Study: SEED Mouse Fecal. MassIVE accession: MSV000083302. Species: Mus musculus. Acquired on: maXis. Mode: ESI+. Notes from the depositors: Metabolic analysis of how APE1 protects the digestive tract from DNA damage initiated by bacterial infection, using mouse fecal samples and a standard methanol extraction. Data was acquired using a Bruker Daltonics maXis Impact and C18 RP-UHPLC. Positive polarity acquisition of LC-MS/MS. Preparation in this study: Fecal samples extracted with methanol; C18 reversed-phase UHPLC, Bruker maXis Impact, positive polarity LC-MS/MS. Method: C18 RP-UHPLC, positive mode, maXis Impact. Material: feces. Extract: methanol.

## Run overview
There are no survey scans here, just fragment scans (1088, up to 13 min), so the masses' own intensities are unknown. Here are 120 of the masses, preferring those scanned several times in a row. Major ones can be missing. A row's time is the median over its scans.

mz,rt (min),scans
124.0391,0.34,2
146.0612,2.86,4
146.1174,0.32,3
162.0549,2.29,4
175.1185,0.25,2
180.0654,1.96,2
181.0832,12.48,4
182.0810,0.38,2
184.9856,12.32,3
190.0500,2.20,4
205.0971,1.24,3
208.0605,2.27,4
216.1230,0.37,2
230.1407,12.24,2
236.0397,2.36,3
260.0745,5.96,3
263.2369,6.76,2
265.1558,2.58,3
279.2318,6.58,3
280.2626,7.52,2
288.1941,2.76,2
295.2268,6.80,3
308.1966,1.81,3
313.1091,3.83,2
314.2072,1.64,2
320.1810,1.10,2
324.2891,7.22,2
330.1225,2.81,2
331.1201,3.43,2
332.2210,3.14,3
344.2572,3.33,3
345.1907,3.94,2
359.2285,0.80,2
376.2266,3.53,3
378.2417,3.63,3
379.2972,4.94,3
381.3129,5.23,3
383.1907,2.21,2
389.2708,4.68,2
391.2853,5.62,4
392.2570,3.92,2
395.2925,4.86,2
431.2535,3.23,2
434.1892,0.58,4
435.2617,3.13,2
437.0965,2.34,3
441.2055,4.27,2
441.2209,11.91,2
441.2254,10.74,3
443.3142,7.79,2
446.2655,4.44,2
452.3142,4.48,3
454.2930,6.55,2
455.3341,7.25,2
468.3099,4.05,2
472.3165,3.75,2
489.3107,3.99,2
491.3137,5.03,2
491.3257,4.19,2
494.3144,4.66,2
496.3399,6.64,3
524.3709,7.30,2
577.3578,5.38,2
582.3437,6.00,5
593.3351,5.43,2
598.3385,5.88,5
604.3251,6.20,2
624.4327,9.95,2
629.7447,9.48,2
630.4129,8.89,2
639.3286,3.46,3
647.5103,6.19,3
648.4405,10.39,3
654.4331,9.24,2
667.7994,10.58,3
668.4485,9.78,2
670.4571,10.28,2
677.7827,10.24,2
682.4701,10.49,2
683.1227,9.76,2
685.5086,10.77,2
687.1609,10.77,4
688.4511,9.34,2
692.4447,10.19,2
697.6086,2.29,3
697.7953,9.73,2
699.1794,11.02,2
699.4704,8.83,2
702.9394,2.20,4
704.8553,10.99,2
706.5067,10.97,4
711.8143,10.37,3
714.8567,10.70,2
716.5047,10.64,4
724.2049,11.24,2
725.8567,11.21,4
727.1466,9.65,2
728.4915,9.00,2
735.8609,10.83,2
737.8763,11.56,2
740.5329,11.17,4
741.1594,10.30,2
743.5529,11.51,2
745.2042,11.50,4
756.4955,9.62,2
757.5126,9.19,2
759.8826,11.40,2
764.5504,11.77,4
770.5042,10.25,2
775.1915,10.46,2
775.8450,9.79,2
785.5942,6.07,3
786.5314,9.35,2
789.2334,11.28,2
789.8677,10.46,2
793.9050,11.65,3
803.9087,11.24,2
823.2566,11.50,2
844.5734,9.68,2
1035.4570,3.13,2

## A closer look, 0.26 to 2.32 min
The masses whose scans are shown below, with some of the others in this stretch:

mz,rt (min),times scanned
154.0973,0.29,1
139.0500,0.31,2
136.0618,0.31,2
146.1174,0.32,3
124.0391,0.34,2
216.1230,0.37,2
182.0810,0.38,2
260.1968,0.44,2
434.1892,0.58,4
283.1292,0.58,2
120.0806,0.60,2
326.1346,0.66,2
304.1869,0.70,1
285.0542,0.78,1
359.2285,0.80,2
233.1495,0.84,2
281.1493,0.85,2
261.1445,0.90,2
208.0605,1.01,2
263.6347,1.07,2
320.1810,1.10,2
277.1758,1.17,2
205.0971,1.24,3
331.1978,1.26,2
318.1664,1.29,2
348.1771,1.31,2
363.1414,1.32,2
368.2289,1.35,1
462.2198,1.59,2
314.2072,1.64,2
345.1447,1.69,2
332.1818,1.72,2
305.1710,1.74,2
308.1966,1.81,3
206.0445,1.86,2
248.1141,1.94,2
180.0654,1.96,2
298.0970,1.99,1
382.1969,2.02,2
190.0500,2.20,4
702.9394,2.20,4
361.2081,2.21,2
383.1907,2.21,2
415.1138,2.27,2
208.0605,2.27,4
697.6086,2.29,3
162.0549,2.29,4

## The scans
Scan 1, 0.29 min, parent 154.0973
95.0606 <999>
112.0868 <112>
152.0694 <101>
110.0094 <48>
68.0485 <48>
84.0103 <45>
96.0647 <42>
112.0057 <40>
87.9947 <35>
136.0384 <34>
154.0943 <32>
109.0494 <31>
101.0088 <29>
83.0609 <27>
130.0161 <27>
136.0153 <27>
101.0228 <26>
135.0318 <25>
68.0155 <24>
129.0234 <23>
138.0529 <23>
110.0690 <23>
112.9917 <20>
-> Tentatively N-Acetylhistamine, CC(=O)NCCc1c[nH]cn1 or a related isomer (C7H11N3O, [M+H]+). This scan alone may not settle the call.
Structure candidates for C7H11N3O [M+H]+, most likely first: N-Acetylhistamine, CC(=O)NCCc1c[nH]cn1 (42%) | none of these (58%)
Annotated peaks: 68.0485 C4H6N+ (C3H6N2O lost) | 95.0606 C5H7N2+ (C2H5NO lost) | 112.0868 C5H10N3+ (C2H2O lost)

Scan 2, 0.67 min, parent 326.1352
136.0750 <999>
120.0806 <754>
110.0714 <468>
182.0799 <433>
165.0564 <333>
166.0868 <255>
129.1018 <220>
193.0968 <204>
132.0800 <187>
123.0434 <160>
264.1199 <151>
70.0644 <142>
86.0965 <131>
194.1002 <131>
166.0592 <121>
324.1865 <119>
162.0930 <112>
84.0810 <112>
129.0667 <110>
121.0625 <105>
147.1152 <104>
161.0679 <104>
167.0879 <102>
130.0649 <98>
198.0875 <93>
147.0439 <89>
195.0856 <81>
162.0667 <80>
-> C14H20N3O6+; most likely C14H19N3O6 as [M+H]+. No structure assigned. This scan alone may not settle the call.
Structure candidates for C14H19N3O6 [M+H]+, most likely first: Ser-Gly-Tyr, NC(CO)C(=O)NCC(=O)NC(Cc1ccc(O)cc1)C(=O)O (43%) | Gly-Ser-Tyr, NCC(=O)NC(CO)C(=O)NC(Cc1ccc(O)cc1)C(=O)O (4%) | none of these (53%)
Annotated peaks: 70.0644 C4H8N+ | 84.0810 C5H10N+ | 86.0965 C5H12N+ | 110.0714 C5H8N3+ | 120.0806 C8H10N+ | 123.0434 C7H7O2+ | 129.0667 C5H9N2O2+ | 129.1018 C6H13N2O+ | 130.0649 C9H8N+ | 132.0800 C9H10N+ | 136.0750 C8H10NO+ | 147.0439 C9H7O2+ | 162.0667 C8H8N3O+ | 166.0868 C9H12NO2+ | 182.0799 C9H12NO3+ | 193.0968 C10H13N2O2+ | 195.0856 C7H15O6+ | 198.0875 C8H12N3O3+

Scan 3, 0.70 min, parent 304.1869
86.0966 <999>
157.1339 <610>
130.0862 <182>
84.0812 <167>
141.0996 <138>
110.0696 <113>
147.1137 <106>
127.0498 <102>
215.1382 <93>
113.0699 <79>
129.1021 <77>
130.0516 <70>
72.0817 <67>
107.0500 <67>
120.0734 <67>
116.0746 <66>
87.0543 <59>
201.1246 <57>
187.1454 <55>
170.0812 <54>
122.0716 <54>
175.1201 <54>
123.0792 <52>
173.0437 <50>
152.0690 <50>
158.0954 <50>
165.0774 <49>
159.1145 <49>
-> Tentative composition C13H26N3O5+.
Structure candidates for C13H25N3O5 [M+H]+, most likely first: Ala-Leu-Thr, CC(C)CC(NC(=O)C(C)N)C(=O)NC(C(=O)O)C(C)O (8%) | Thr-Ile-Ala, CCC(C)C(NC(=O)C(N)C(C)O)C(=O)NC(C)C(=O)O (3%) | CCC(C)C(NC(=O)C(C)N)C(=O)NC(CCO)C(=O)O (in silico) (3%) | none of these (86%)
Annotated peaks: 72.0817 C4H10N+ | 84.0812 C5H10N+ | 86.0966 C5H12N+ | 87.0543 C3H7N2O+ | 107.0500 C7H7O+ | 113.0699 C5H9N2O+ | 122.0716 C6H8N3+ | 127.0498 C5H7N2O2+ | 129.1021 C6H13N2O+ | 130.0862 C6H12NO2+ | 147.1137 C6H15N2O2+ | 157.1339 C8H17N2O+ | 158.0954 C11H12N+ | 170.0812 C8H12NO3+ | 173.0437 C7H9O5+ | 187.1454 C9H19N2O2+ | 201.1246 C9H17N2O3+ | 215.1382 C10H19N2O3+ (C3H7NO2 lost)

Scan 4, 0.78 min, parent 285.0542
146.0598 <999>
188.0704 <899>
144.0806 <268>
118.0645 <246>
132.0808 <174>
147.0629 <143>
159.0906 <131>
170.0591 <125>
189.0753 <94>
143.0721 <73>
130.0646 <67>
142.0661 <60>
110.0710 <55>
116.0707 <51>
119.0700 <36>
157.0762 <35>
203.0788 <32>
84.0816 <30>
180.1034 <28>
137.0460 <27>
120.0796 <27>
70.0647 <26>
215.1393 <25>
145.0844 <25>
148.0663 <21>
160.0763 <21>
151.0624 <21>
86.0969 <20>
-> [M+H]+ of C11H12N2O5S, probably 3-(1H-indol-3-yl)-2-(sulfoamino)propanoic acid, O=C(O)C(Cc1c[nH]c2ccccc12)NS(=O)(=O)O.
Structure candidates for C11H12N2O5S [M+H]+, most likely first: 3-(1H-indol-3-yl)-2-(sulfoamino)propanoic acid, O=C(O)C(Cc1c[nH]c2ccccc12)NS(=O)(=O)O (73%) | none of these (27%)
Annotated peaks: 116.0707 C5H10NO2+ | 118.0645 C8H8N+ | 130.0646 C9H8N+ indolylmethyl (quinolinium) | 132.0808 C9H10N+ | 142.0661 C10H8N+ | 144.0806 C10H10N+ | 146.0598 C9H8NO+ | 159.0906 C10H11N2+ tryptophan immonium | 188.0704 C11H10NO2+ (H3NO3S lost)

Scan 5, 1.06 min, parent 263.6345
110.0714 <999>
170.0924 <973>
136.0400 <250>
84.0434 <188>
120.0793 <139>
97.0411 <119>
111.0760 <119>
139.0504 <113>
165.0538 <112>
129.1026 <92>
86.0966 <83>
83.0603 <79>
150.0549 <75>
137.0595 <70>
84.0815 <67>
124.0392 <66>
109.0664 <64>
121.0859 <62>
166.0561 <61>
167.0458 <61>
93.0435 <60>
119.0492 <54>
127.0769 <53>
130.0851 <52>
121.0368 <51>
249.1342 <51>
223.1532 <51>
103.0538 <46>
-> No annotation.

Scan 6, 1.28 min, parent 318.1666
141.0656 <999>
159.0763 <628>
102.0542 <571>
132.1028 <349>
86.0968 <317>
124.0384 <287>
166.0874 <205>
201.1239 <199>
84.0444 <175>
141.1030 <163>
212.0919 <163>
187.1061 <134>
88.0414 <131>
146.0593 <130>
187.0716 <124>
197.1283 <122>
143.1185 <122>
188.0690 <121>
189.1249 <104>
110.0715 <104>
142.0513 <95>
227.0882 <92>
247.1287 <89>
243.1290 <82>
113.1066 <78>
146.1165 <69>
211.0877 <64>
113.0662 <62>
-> C13H24N3O6+; most likely C13H23N3O6 as [M+H]+. No structure assigned. Class: Carboxylic acids and derivatives.
Structure candidates for C13H23N3O6 [M+H]+, most likely first: Gly-Glu-Leu, CC(C)CC(NC(=O)C(CCC(=O)O)NC(=O)CN)C(=O)O (11%) | Gly-Glu-Ile, CCC(C)C(NC(=O)C(CCC(=O)O)NC(=O)CN)C(=O)O (8%) | none of these (81%)
Annotated peaks: 84.0444 C4H6NO+ | 86.0968 C5H12N+ | 102.0542 C4H8NO2+ | 110.0715 C5H8N3+ | 113.1066 C6H13N2+ | 124.0384 C6H6NO2+ | 132.1028 C6H14NO2+ | 141.0656 C6H9N2O2+ | 141.1030 C7H13N2O+ | 142.0513 C6H8NO3+ | 143.1185 C7H15N2O+ | 146.0593 C9H8NO+ | 146.1165 C7H16NO2+ | 159.0763 C6H11N2O3+ | 166.0874 C9H12NO2+ | 187.0716 C7H11N2O4+ | 187.1061 C8H15N2O3+ | 188.0690 C11H10NO2+ | 189.1249 C8H17N2O3+ | 197.1283 C10H17N2O2+ | 201.1239 C9H17N2O3+ | 212.0919 C10H14NO4+ | 247.1287 C10H19N2O5+ (C3H5NO lost)

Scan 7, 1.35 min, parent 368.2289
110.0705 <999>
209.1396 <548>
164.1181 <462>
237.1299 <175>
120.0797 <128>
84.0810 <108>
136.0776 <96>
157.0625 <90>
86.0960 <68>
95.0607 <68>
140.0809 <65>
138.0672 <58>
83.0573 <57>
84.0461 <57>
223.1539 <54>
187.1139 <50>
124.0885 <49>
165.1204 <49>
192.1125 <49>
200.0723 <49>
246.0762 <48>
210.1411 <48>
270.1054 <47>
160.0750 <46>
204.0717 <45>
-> C17H30N5O4+; most likely C17H29N5O4 as [M+H]+. No structure assigned. This scan alone may not settle the call.
Annotated peaks: 84.0810 C5H10N+ | 86.0960 C5H12N+ | 95.0607 C5H7N2+ | 110.0705 C5H8N3+ | 120.0797 C8H10N+ | 138.0672 C6H8N3O+ | 140.0809 C6H10N3O+ | 160.0750 C10H10NO+ | 164.1181 C9H14N3+ | 192.1125 C10H14N3O+ | 200.0723 C12H10NO2+ | 204.0717 C5H10N5O4+ | 209.1396 C10H17N4O+ | 223.1539 C11H19N4O+

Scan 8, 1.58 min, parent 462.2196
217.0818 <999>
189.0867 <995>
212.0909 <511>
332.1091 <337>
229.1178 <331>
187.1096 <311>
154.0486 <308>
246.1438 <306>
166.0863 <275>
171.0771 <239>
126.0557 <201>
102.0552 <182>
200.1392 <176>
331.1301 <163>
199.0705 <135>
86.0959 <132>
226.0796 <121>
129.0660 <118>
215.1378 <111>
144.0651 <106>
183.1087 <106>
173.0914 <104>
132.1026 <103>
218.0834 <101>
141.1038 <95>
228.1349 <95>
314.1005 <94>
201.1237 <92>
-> Fragments with one fitting formula: 141.1038 C7H13N2O+, 102.0552 C4H8NO2+, 86.0959 C5H12N+.

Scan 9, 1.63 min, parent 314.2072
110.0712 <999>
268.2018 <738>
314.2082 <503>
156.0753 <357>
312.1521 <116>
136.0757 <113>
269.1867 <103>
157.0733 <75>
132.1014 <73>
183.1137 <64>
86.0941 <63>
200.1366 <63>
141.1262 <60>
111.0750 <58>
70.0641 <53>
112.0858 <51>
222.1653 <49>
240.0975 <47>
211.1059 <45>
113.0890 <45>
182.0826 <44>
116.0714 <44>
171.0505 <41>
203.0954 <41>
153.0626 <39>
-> The ion is C15H28N3O4+.
Annotated peaks: 70.0641 C4H8N+ | 110.0712 C5H8N3+ | 112.0858 C5H10N3+ | 116.0714 C5H10NO2+ | 132.1014 C6H14NO2+ | 136.0757 C8H10NO+ | 182.0826 C9H12NO3+ | 183.1137 C9H15N2O2+ | 211.1059 C10H15N2O3+ | 268.2018 C14H26N3O2+ (CH2O2 lost) | 269.1867 C14H25N2O3+ (CH3NO lost) | 314.2082 precursor

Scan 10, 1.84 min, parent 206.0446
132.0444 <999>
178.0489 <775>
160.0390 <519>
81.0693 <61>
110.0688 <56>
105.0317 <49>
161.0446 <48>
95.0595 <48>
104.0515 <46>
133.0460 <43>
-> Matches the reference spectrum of xanthurenic acid. Formula C10H7NO4, ion [M+H]+, structure O=C(O)c1cc(O)c2cccc(O)c2n1.
Annotated peaks: 132.0444 C8H6NO+ (C2H2O3 lost) | 160.0390 C9H6NO2+ (CH2O2 lost) | 178.0489 C9H8NO3+ (CO lost)

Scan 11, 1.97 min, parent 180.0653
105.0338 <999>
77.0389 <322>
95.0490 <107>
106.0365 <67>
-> The ion is C9H10NO3+. Class: Benzene and substituted derivatives.
Annotated peaks: 77.0389 C6H5+ | 95.0490 C6H7O+ (C3H3NO2 lost) | 105.0338 C7H5O+ (C2H5NO2 lost)

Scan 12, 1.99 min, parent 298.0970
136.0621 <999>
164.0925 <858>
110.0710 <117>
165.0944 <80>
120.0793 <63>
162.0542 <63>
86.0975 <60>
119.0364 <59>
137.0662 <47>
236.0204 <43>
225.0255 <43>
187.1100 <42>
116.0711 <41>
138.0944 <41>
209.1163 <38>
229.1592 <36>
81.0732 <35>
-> Tentatively 5'-methylthioadenosine, CSCC1OC(n2cnc3c(N)ncnc32)C(O)C1O (C11H15N5O3S, [M+H]+). This scan alone may not settle the call.
Structure candidates for C11H15N5O3S [M+H]+, most likely first: 5'-methylthioadenosine, CSCC1OC(n2cnc3c(N)ncnc32)C(O)C1O (67%) | none of these (33%)
Annotated peaks: 86.0975 C5H12N+ | 110.0710 C5H8N3+ | 116.0711 C5H10NO2+ | 120.0793 C8H10N+ | 136.0621 C5H6N5+ | 162.0542 C9H8NO2+ | 164.0925 C7H10N5+

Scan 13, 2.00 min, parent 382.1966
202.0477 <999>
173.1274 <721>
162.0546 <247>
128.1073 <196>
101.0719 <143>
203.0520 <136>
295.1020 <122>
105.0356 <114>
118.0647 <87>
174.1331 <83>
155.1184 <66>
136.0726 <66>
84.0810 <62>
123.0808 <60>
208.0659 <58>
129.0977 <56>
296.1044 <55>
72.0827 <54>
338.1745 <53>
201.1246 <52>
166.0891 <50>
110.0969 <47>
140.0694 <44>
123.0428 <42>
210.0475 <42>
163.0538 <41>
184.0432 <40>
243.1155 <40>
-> Fragments with one fitting formula: 101.0719 C4H9N2O+, 84.0810 C5H10N+.

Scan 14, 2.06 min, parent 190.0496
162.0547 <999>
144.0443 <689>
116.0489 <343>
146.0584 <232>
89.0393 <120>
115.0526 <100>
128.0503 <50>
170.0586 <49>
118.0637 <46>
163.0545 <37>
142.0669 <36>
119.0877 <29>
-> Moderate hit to Kynurenic acid, O=C(O)c1cc(O)c2ccccc2n1; C10H7NO3 as [M+H]+. The formula is firmer than the structure. The isomer 1-oxo-1,2-dihydroisoquinoline-3-carboxylic acid (O=C(O)c1cc2ccccc2c(=O)[nH]1) fits about as well. Class: Organoheterocyclic compounds > Quinolines and derivatives.
Annotated peaks: 89.0393 C7H5+ | 116.0489 C8H6N+ (C2H2O3 lost) | 144.0443 C9H6NO+ (CH2O2 lost) | 162.0547 C9H8NO2+ (CO lost)

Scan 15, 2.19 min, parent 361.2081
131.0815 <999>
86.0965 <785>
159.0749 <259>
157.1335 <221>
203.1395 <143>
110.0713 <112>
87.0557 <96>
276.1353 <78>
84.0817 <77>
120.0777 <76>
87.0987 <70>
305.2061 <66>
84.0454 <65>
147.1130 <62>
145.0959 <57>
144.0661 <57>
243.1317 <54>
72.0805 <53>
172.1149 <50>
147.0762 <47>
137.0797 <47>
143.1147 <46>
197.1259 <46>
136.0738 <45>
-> C15H29N4O6+; most likely C15H28N4O6 as [M+H]+. No structure assigned. Class: Polypeptides.
Annotated peaks: 72.0805 C4H10N+ | 84.0454 C4H6NO+ | 84.0817 C5H10N+ | 86.0965 C5H12N+ | 87.0557 C3H7N2O+ | 110.0713 C5H8N3+ | 120.0777 C3H10N3O2+ | 131.0815 C5H11N2O2+ | 144.0661 C6H10NO3+ | 145.0959 C6H13N2O2+ | 147.0762 C5H11N2O3+ | 147.1130 C6H15N2O2+ | 157.1335 C8H17N2O+ | 197.1259 C5H17N4O4+ | 203.1395 C9H19N2O3+ | 243.1317 C6H19N4O6+ | 276.1353 C14H18N3O3+ | 305.2061 C14H29N2O5+ (CN2O lost)

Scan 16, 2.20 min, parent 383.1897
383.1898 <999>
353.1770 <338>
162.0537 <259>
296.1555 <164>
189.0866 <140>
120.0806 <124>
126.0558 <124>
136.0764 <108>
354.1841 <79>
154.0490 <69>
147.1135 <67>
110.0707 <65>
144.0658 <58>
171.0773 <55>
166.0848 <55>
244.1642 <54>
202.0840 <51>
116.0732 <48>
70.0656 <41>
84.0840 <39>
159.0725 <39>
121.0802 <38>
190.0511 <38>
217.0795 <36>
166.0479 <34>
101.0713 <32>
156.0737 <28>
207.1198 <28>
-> Elutes with scan 15, and together they fit one molecule, C15H28N4O6, as [M+H]+ there and [M+Na]+ here. That would make the ion C15H28N4NaO6+.
Annotated peaks: 70.0656 C4H8N+ | 101.0713 C4H9N2O+ | 110.0707 C5H8N3+ | 120.0806 C8H10N+ | 126.0558 C6H8NO2+ | 136.0764 C8H10NO+ | 144.0658 C6H10NO3+ | 154.0490 C7H8NO3+ | 156.0737 C4H11N3NaO2+ | 166.0479 C6H9NNaO3+ | 189.0866 C7H13N2O4+ | 190.0511 C10H8NO3+ | 217.0795 C6H14N2NaO5+ | 296.1555 C12H23N3NaO4+ (C3H5NO2 lost) | 353.1770 C14H26N4NaO5+ (CH2O lost) | 383.1898 precursor

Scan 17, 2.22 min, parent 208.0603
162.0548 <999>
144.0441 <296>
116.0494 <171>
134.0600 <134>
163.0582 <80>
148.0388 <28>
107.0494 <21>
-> The ion is C10H10NO4+. Class: Indoles and derivatives.
Annotated peaks: 116.0494 C8H6N+ (C2H4O4 lost) | 134.0600 C8H8NO+ (C2H2O3 lost) | 144.0441 C9H6NO+ (CH2O2 + H2O lost) | 162.0548 C9H8NO2+ (CH2O2 lost)

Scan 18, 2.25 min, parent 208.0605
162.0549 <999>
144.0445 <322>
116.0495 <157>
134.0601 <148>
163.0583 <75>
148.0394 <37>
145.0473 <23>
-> The ion is C10H10NO4+. Class: Indoles and derivatives.
Annotated peaks: 116.0495 C8H6N+ (C2H4O4 lost) | 134.0601 C8H8NO+ (C2H2O3 lost) | 144.0445 C9H6NO+ (CH2O2 + H2O lost) | 162.0549 C9H8NO2+ (CH2O2 lost)

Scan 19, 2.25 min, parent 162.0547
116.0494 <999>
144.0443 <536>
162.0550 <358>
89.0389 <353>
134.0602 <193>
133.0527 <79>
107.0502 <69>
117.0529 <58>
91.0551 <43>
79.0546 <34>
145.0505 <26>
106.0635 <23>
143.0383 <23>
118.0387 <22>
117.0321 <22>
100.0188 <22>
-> The ion is C9H8NO2+. Class: Quinolines and derivatives.
Annotated peaks: 89.0389 C7H5+ (C2H3NO2 lost) | 91.0551 C7H7+ (C2HNO2 lost) | 107.0502 C7H7O+ (C2HNO lost) | 116.0494 C8H6N+ (CH2O2 lost) | 134.0602 C8H8NO+ (CO lost) | 144.0443 C9H6NO+ (H2O lost) | 162.0550 precursor

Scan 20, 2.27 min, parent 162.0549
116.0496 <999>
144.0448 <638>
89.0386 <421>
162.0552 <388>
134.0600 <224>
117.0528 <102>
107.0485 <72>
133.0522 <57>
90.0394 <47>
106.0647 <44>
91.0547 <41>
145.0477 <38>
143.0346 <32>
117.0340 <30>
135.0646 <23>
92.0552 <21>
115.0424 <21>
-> The ion is C9H8NO2+. Class: Quinolines and derivatives.
Annotated peaks: 89.0386 C7H5+ (C2H3NO2 lost) | 91.0547 C7H7+ (C2HNO2 lost) | 106.0647 C7H8N+ (C2O2 lost) | 107.0485 C7H7O+ (C2HNO lost) | 116.0496 C8H6N+ (CH2O2 lost) | 134.0600 C8H8NO+ (CO lost) | 144.0448 C9H6NO+ (H2O lost) | 162.0552 precursor

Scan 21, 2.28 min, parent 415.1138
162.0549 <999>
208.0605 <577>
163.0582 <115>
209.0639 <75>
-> The ion is C20H19N2O8+.
Annotated peaks: 162.0549 C9H8NO2+ | 208.0605 C10H10NO4+

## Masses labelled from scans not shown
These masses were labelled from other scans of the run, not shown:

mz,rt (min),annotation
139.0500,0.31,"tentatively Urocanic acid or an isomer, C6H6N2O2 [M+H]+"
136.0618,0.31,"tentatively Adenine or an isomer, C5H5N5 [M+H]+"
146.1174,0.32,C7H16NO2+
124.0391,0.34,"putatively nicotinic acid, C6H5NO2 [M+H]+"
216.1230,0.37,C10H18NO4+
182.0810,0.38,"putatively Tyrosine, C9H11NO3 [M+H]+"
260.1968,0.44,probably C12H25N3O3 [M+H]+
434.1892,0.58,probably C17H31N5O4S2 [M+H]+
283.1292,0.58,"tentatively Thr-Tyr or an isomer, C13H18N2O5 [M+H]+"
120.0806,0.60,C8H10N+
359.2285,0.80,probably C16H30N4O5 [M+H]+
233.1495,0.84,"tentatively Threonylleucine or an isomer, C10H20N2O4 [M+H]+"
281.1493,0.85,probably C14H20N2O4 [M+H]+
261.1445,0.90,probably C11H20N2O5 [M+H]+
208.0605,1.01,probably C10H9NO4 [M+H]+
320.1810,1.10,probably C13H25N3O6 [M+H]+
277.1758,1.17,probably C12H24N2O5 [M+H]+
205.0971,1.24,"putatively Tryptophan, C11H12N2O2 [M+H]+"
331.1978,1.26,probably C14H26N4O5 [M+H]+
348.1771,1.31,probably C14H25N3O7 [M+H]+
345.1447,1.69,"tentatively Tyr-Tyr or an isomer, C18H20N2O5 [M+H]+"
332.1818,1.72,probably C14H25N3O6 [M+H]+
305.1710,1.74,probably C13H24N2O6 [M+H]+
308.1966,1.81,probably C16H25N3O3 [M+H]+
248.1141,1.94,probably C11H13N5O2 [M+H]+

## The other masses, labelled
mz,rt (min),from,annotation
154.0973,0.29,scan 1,"tentatively N-Acetylhistamine or an isomer, C7H11N3O [M+H]+"
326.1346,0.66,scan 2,probably C14H19N3O6 [M+H]+
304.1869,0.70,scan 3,tentatively C13H26N3O5+
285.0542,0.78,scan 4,"likely 3-(1H-indol-3-yl)-2-(sulfoamino)propanoic acid, C11H12N2O5S [M+H]+"
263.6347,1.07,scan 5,unlabelled
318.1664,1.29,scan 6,probably C13H23N3O6 [M+H]+
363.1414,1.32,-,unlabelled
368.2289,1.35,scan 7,probably C17H29N5O4 [M+H]+
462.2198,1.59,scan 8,unlabelled
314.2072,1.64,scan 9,C15H28N3O4+
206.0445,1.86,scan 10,"putatively xanthurenic acid, C10H7NO4 [M+H]+"
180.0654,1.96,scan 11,C9H10NO3+
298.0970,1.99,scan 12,"tentatively 5'-methylthioadenosine, C11H15N5O3S [M+H]+"
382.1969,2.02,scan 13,unlabelled
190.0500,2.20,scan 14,"tentatively Kynurenic acid or an isomer, C10H7NO3 [M+H]+"
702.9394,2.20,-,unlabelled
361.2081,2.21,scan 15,probably C15H28N4O6 [M+H]+
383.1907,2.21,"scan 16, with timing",probably [M+Na]+ of the molecule that gives 361.2081 (C15H28N4O6)
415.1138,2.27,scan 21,C20H19N2O8+
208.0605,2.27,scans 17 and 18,C10H10NO4+
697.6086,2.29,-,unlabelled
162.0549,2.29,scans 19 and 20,C9H8NO2+

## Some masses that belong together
- At 2.21 min, 2 masses probably come from one molecule, C15H28N4O6: 361.2081 [M+H]+ and 383.1907 [M+Na]+.